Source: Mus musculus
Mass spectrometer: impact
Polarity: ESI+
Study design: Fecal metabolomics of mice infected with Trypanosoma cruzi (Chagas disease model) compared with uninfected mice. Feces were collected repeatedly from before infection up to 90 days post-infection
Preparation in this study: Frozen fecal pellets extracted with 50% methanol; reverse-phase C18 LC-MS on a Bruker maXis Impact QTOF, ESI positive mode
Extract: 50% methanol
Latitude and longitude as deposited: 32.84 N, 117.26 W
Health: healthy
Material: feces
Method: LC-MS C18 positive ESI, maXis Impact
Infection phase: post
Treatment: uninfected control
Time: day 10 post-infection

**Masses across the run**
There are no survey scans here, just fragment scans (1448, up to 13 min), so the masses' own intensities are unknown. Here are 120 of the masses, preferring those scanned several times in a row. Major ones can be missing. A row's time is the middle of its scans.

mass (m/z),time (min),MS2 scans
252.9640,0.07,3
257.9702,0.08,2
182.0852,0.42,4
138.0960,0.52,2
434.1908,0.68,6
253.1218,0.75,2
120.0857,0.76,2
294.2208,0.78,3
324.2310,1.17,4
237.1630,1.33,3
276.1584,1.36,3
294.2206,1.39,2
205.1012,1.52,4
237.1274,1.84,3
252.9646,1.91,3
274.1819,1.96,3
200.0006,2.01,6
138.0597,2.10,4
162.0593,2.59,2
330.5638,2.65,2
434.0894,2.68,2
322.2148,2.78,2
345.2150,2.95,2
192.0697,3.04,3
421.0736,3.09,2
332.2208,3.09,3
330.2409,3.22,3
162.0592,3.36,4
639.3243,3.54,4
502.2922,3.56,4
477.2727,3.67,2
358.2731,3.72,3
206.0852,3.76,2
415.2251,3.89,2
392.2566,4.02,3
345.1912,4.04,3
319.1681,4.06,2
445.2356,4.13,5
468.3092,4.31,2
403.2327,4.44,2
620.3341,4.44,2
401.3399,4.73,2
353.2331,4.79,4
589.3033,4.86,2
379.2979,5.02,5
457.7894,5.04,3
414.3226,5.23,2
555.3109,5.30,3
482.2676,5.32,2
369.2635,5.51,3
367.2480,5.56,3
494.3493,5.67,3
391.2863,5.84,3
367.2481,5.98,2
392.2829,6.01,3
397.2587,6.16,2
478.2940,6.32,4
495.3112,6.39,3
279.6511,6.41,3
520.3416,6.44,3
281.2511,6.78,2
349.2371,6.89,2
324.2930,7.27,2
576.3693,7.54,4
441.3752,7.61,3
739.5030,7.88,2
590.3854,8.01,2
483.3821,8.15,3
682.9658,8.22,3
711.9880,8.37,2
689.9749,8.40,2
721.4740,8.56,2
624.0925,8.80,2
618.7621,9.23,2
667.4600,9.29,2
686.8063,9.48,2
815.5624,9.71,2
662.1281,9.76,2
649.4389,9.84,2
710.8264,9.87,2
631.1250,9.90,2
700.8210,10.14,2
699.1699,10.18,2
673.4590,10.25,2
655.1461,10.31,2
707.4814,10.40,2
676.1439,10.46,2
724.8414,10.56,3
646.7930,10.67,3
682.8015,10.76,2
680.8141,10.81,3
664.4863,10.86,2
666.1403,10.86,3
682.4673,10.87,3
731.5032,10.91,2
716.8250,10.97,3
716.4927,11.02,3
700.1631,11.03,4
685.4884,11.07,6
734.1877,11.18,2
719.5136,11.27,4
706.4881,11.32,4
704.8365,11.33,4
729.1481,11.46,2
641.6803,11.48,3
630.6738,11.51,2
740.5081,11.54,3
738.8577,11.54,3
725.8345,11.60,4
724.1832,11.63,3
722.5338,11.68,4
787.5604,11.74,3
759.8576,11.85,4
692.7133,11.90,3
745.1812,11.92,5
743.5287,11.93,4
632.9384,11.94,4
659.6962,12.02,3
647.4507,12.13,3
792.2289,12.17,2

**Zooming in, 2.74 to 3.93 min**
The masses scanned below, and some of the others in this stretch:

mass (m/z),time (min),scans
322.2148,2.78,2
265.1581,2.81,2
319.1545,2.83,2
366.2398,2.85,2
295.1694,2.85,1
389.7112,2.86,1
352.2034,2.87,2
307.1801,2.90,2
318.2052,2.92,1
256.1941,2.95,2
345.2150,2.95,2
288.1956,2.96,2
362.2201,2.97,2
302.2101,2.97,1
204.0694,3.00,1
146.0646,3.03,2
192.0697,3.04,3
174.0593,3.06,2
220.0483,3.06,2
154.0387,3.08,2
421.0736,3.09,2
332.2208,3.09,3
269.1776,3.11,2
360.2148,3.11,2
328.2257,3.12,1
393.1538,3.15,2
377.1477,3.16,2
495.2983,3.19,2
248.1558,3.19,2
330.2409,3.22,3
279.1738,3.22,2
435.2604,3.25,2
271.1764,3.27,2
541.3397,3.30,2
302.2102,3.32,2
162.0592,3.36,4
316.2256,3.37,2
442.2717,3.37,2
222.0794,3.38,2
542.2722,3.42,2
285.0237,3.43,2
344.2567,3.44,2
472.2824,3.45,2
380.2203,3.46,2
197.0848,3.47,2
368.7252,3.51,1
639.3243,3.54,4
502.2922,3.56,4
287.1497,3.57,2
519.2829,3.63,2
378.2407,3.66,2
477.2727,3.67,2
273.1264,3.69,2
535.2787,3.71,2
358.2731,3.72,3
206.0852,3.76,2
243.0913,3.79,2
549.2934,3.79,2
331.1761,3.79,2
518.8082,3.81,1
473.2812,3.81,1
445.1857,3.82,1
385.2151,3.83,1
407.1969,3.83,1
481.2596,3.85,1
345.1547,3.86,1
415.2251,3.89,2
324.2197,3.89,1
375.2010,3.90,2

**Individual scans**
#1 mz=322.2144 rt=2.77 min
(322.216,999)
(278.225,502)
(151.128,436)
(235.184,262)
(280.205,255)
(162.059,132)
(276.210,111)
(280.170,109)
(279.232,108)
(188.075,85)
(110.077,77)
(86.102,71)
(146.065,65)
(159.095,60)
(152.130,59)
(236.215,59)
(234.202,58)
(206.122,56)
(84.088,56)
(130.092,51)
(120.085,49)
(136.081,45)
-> Mass differences fit C2H2O to 280.205, CO2 to 278.225, CH2O2 to 276.210, C3H2O3 to 236.215.

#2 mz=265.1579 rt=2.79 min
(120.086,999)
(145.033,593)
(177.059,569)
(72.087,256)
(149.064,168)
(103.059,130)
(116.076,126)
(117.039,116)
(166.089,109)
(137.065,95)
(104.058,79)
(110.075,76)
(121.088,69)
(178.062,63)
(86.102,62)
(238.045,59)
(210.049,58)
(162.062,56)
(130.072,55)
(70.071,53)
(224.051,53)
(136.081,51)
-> C14H21N2O3+; most likely C14H20N2O3 as [M+H]+. No structure assigned. Much of the strong signal is not assigned to this ion.

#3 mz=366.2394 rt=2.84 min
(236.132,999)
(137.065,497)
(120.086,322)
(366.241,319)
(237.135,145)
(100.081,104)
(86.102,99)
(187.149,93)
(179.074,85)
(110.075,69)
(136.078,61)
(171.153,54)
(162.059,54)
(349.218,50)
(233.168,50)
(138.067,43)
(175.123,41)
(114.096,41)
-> C19H32N3O4+; most likely C19H31N3O4 as [M+H]+. No structure assigned.

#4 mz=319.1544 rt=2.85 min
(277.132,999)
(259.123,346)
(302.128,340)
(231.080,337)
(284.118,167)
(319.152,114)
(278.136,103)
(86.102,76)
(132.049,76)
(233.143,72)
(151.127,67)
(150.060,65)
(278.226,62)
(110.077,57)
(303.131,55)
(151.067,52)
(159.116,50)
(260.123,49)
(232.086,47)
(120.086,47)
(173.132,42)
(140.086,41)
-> Best ion formula, uncertain: C14H19N6O3+. A better scan would help confirm this.
Peak formulas, by exact mass:
  319.152 = C14H19N6O3+ precursor
  302.128 = C14H16N5O3+
  284.118 = C14H14N5O2+
  277.132 = C13H17N4O3+
  259.123 = C13H15N4O2+
  233.143 = C12H17N4O+

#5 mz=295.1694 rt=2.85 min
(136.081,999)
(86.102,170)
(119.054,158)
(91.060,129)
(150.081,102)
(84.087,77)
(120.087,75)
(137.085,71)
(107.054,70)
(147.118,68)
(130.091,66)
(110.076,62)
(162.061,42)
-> Best ion formula, uncertain: C15H23N2O4+. A better scan would help confirm this. Much of the strong signal is not assigned to this ion.

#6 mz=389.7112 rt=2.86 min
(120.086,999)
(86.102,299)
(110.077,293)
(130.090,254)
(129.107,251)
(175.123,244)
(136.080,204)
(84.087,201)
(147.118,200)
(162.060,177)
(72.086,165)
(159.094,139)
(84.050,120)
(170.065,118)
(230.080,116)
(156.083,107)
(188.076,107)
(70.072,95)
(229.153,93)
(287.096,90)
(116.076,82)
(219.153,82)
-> By mass alone: 156.083 C11H10N+, 147.118 C11H15+.

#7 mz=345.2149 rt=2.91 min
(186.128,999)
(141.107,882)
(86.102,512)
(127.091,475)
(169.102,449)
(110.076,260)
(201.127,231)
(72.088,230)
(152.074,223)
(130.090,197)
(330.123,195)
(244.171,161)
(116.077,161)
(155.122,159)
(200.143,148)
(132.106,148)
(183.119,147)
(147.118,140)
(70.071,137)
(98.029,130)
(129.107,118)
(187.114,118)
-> Composition C15H29N4O5+; not identified further. A better scan would help confirm this. Much of the strong signal is not assigned to this ion.

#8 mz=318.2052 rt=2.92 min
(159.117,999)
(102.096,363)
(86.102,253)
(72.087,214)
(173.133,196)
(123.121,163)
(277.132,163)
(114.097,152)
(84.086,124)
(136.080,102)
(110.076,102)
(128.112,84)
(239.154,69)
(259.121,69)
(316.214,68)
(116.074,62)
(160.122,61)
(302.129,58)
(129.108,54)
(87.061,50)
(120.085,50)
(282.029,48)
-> Composition C14H28N3O5+; not identified further. A better scan would help confirm this. Much of the strong signal is not assigned to this ion.

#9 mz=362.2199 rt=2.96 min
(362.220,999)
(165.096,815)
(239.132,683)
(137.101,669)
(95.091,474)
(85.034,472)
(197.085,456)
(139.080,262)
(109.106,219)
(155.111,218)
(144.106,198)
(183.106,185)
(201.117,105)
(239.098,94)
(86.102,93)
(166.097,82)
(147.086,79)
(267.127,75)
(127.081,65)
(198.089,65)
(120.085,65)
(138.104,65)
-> Best ion formula, uncertain: C17H32NO7+. Much of the strong signal is not assigned to this ion.

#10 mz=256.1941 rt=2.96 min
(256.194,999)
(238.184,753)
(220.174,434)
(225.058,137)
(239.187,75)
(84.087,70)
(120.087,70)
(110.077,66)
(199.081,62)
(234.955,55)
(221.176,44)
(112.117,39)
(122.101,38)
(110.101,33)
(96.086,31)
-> C14H26NO3+; most likely C14H25NO3 as [M+H]+. No structure assigned. A better scan would help confirm this.
Peak formulas, by exact mass:
  256.194 = C14H26NO3+ precursor
  238.184 = C14H24NO2+

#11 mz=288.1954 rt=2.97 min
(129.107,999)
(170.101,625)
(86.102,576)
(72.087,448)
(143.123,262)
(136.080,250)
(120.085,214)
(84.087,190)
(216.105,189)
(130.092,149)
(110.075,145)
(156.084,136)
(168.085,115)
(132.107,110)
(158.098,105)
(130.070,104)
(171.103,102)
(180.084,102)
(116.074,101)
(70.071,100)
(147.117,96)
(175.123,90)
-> C13H26N3O4+; most likely C13H25N3O4 as [M+H]+. No structure assigned. Much of the strong signal is not assigned to this ion.

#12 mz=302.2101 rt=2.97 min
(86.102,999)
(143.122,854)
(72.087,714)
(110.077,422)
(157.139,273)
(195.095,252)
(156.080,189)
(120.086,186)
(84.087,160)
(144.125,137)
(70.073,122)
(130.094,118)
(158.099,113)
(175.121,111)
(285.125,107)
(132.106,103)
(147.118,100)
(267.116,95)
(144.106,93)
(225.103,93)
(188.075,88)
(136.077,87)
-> Best ion formula, uncertain: C14H28N3O4+. Much of the strong signal is not assigned to this ion.

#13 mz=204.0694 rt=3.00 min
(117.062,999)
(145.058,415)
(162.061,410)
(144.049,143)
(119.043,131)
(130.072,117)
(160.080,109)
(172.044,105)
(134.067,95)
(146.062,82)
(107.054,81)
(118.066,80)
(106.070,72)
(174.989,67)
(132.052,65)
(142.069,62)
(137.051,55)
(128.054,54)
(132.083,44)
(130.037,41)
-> Best ion formula, uncertain: C8H14NO3S+. The call may need more than this one scan.
Peak formulas, by exact mass:
  172.044 = C7H10NO2S+
  162.061 = C6H12NO2S+
  160.080 = C7H14NOS+
  144.049 = C6H10NOS+
  142.069 = C7H12NS+
  128.054 = C6H10NS+
  107.054 = C4H11OS+
  106.070 = C4H12NS+

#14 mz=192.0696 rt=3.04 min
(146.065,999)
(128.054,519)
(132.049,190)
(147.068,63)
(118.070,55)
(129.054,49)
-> [M+H]+ of C7H13NO3S; best candidate, uncertain: N-acetyl-dl-methionine, CSCCC(NC(C)=O)C(=O)O. Likely class: Carboxylic acids and derivatives.
Peak formulas, by exact mass:
  146.065 = C6H12NOS+
  132.049 = C5H10NOS+
  129.054 = C6H9O3+
  128.054 = C6H10NS+
  118.070 = C5H12NS+
Possible structures for C7H13NO3S [M+H]+ (probability):
  52% N-acetyl-dl-methionine, CSCCC(NC(C)=O)C(=O)O
  5% CC(=O)CNC(CCS)C(=O)O
  43% not listed

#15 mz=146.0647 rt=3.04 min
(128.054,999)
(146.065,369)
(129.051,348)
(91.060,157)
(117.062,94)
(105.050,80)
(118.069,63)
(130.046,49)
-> C6H12NOS+; most likely C6H11NOS as [M+H]+. No structure assigned. A better scan would help confirm this.
Peak formulas, by exact mass:
  146.065 = C6H12NOS+ precursor
  128.054 = C6H10NS+
  118.069 = C5H12NS+

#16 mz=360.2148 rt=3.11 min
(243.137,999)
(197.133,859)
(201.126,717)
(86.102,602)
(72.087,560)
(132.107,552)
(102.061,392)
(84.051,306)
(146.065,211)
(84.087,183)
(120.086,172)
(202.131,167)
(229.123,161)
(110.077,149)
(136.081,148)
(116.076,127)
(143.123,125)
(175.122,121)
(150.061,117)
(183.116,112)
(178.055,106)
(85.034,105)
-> C16H30N3O6+; most likely C16H29N3O6 as [M+H]+. No structure assigned.

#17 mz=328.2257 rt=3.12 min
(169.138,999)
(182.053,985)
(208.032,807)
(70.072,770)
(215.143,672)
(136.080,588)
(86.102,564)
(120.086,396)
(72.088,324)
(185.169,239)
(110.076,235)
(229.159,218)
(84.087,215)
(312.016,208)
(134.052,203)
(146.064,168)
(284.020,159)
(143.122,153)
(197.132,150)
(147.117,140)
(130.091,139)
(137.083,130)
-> Best ion formula, uncertain: C16H30N3O4+. A better scan would help confirm this. Much of the strong signal is not assigned to this ion.

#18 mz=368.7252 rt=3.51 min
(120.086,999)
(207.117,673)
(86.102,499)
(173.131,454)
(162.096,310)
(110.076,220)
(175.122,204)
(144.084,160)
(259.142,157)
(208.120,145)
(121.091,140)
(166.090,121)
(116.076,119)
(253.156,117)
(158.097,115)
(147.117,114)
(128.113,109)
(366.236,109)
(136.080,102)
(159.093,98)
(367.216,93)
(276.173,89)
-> By mass alone: 158.097 C11H12N+.

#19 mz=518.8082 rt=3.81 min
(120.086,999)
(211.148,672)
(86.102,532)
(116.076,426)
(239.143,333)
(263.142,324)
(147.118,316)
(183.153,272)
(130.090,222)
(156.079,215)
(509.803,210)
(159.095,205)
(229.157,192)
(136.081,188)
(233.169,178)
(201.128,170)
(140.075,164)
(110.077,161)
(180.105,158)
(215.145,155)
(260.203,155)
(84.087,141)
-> By mass alone: 147.118 C11H15+.

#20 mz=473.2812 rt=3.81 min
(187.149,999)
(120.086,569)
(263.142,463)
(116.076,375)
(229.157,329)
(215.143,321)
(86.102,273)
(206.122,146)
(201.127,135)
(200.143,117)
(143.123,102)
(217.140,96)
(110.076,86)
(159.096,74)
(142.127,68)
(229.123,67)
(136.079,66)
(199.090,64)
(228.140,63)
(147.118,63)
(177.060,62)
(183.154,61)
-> C22H41N4O5S+; most likely C22H40N4O5S as [M+H]+. No structure assigned. A better scan would help confirm this.
Peak formulas, by exact mass:
  229.157 = C11H21N2O3+
  229.123 = C15H17O2+
  228.140 = C15H18NO+
  206.122 = C9H20NO2S+
  200.143 = C14H18N+
  199.090 = C9H15N2OS+
  187.149 = C14H19+
  177.060 = C7H13O3S+
  159.096 = C7H15N2S+
  147.118 = C11H15+
  120.086 = C5H14NS+

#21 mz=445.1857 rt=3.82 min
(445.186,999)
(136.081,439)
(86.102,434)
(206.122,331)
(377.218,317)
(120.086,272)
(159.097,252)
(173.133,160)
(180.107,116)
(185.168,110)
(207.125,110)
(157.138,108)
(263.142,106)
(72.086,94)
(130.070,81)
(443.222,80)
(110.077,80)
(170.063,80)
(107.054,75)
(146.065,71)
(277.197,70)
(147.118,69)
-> By mass alone: 173.133 C13H17+, 147.118 C11H15+.

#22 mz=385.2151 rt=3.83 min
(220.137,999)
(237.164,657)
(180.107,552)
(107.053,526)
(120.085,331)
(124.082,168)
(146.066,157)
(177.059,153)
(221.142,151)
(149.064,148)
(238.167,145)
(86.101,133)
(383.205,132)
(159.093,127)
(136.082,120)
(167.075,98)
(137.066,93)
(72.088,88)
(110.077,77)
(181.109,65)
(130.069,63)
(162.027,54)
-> Composition C22H29N2O4+; not identified further. A better scan would help confirm this. Much of the strong signal is not assigned to this ion.

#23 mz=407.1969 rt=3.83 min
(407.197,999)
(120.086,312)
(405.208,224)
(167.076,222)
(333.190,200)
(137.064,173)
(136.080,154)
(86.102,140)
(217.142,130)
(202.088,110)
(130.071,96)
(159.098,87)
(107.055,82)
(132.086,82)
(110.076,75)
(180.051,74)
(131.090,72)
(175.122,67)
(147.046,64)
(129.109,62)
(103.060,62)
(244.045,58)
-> Composition C22H28N2NaO4+; not identified further. This ion alone may not settle the call.

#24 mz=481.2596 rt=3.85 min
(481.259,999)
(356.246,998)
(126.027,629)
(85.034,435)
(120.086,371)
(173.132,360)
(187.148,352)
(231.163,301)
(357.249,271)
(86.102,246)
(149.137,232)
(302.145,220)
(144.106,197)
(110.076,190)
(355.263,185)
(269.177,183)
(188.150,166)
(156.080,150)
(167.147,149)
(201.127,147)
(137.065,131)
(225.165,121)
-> C21H41N2O8S+; most likely C21H40N2O8S as [M+H]+. No structure assigned. Likely class: Fatty Acyls. A better scan would help confirm this.
Peak formulas, by exact mass:
  481.259 = C21H41N2O8S+ precursor
  356.246 = C19H34NO5+
  355.263 = C19H35N2O4+
  302.145 = C14H24NO4S+
  269.177 = C15H25O4+
  225.165 = C17H21+
  201.127 = C14H17O+
  187.148 = C14H19+
  173.132 = C13H17+
  156.080 = C11H10N+
  137.065 = C5H13O2S+
  120.086 = C5H14NS+
Possible structures for C21H40N2O8S [M+H]+ (probability):
  18% C[N+](C)(C)CC(CC(=O)[O-])OC(=O)CCCCCCCCCCC(=O)NCCS(=O)(=O)O (in silico)
  82% not listed

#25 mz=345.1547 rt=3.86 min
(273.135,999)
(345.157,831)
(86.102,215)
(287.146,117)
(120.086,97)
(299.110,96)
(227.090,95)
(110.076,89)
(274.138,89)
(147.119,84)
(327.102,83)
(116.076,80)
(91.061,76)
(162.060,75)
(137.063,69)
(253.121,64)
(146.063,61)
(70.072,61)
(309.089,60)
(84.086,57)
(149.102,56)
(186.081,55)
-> Best ion formula, uncertain: C14H26NaO8+. The call may need more than this one scan.
Peak formulas, by exact mass:
  345.157 = C14H26NaO8+ precursor
  299.110 = C12H20NaO7+
  287.146 = C12H24NaO6+
  227.090 = C9H16NaO5+
  147.119 = C11H15+

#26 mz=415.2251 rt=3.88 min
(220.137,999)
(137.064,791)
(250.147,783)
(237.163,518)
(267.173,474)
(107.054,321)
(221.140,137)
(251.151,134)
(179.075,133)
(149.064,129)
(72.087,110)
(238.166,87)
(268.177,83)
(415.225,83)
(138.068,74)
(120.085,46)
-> Composition C23H31N2O5+; not identified further. A better scan would help confirm this. Much of the strong signal is not assigned to this ion.

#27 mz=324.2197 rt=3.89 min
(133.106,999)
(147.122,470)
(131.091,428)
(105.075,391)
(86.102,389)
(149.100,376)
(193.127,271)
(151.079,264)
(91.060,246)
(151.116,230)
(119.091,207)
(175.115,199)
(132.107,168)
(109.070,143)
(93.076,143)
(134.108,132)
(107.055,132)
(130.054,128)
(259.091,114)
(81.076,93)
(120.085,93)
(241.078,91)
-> Best ion formula, uncertain: C18H30NO4+. Much of the strong signal is not assigned to this ion.

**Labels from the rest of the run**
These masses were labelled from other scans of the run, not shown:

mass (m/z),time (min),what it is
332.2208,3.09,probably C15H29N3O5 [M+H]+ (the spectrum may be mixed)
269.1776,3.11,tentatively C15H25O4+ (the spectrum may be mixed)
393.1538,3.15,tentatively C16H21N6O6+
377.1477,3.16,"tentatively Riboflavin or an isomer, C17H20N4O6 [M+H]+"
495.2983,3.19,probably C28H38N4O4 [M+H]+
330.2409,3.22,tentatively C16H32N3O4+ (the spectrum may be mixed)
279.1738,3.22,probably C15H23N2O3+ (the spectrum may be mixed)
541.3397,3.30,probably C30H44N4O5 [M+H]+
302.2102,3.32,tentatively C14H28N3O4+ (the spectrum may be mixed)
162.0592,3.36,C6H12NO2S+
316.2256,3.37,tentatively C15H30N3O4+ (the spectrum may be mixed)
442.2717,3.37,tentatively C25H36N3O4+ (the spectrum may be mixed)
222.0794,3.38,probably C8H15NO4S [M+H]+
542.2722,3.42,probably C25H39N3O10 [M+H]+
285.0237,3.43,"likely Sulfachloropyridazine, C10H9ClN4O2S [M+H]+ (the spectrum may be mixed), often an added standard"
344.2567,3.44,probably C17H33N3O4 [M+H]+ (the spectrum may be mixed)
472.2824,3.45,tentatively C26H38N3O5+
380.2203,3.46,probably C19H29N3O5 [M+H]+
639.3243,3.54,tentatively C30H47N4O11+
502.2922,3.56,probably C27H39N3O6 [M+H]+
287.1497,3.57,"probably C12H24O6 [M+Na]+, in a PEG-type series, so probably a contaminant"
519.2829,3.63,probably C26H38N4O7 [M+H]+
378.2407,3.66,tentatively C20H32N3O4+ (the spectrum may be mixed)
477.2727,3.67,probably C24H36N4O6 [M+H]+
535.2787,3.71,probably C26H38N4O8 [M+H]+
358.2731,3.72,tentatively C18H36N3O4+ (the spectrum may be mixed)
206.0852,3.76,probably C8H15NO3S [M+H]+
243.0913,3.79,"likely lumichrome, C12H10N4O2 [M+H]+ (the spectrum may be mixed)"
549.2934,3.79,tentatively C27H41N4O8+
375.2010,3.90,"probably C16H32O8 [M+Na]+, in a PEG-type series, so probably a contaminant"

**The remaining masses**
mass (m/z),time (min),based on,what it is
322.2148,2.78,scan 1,unknown
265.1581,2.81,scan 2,probably C14H20N2O3 [M+H]+ (the spectrum may be mixed)
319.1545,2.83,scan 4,tentatively C14H19N6O3+
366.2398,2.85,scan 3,probably C19H31N3O4 [M+H]+
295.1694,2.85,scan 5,tentatively C15H23N2O4+ (the spectrum may be mixed)
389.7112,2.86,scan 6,unknown
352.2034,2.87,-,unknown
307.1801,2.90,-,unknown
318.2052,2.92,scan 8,probably C14H28N3O5+ (the spectrum may be mixed)
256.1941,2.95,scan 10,probably C14H25NO3 [M+H]+
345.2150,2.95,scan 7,probably C15H29N4O5+ (the spectrum may be mixed)
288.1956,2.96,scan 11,probably C13H25N3O4 [M+H]+ (the spectrum may be mixed)
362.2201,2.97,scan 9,tentatively C17H32NO7+ (the spectrum may be mixed)
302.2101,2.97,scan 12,tentatively C14H28N3O4+ (the spectrum may be mixed)
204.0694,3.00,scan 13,tentatively C8H14NO3S+
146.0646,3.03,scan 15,probably C6H11NOS [M+H]+
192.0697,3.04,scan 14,"tentatively N-acetyl-dl-methionine, C7H13NO3S [M+H]+"
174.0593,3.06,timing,probably [M+H-H2O]+ of the molecule that gives 192.0697 (tentatively N-acetyl-dl-methionine)
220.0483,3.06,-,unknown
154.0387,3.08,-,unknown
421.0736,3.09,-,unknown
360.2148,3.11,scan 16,probably C16H29N3O6 [M+H]+
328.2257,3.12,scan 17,tentatively C16H30N3O4+ (the spectrum may be mixed)
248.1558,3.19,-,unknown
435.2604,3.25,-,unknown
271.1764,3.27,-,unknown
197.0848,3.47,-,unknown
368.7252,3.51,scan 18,unknown
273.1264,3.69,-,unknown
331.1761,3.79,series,"likely an ethoxylated polymer, in a series 44.026 Da apart in neutral mass"
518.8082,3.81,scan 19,unknown
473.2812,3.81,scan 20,probably C22H40N4O5S [M+H]+
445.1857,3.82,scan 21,unknown
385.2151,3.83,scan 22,probably C22H29N2O4+ (the spectrum may be mixed)
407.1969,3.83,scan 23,probably C22H28N2NaO4+
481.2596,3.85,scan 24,probably C21H40N2O8S [M+H]+
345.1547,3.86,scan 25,tentatively C14H26NaO8+
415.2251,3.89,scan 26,probably C23H31N2O5+ (the spectrum may be mixed)
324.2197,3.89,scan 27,tentatively C18H30NO4+ (the spectrum may be mixed)

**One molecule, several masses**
- At 3.04 min, 2 masses probably come from one molecule, tentatively N-acetyl-dl-methionine (C7H13NO3S): 192.0697 [M+H]+ and 174.0593 [M+H-H2O]+.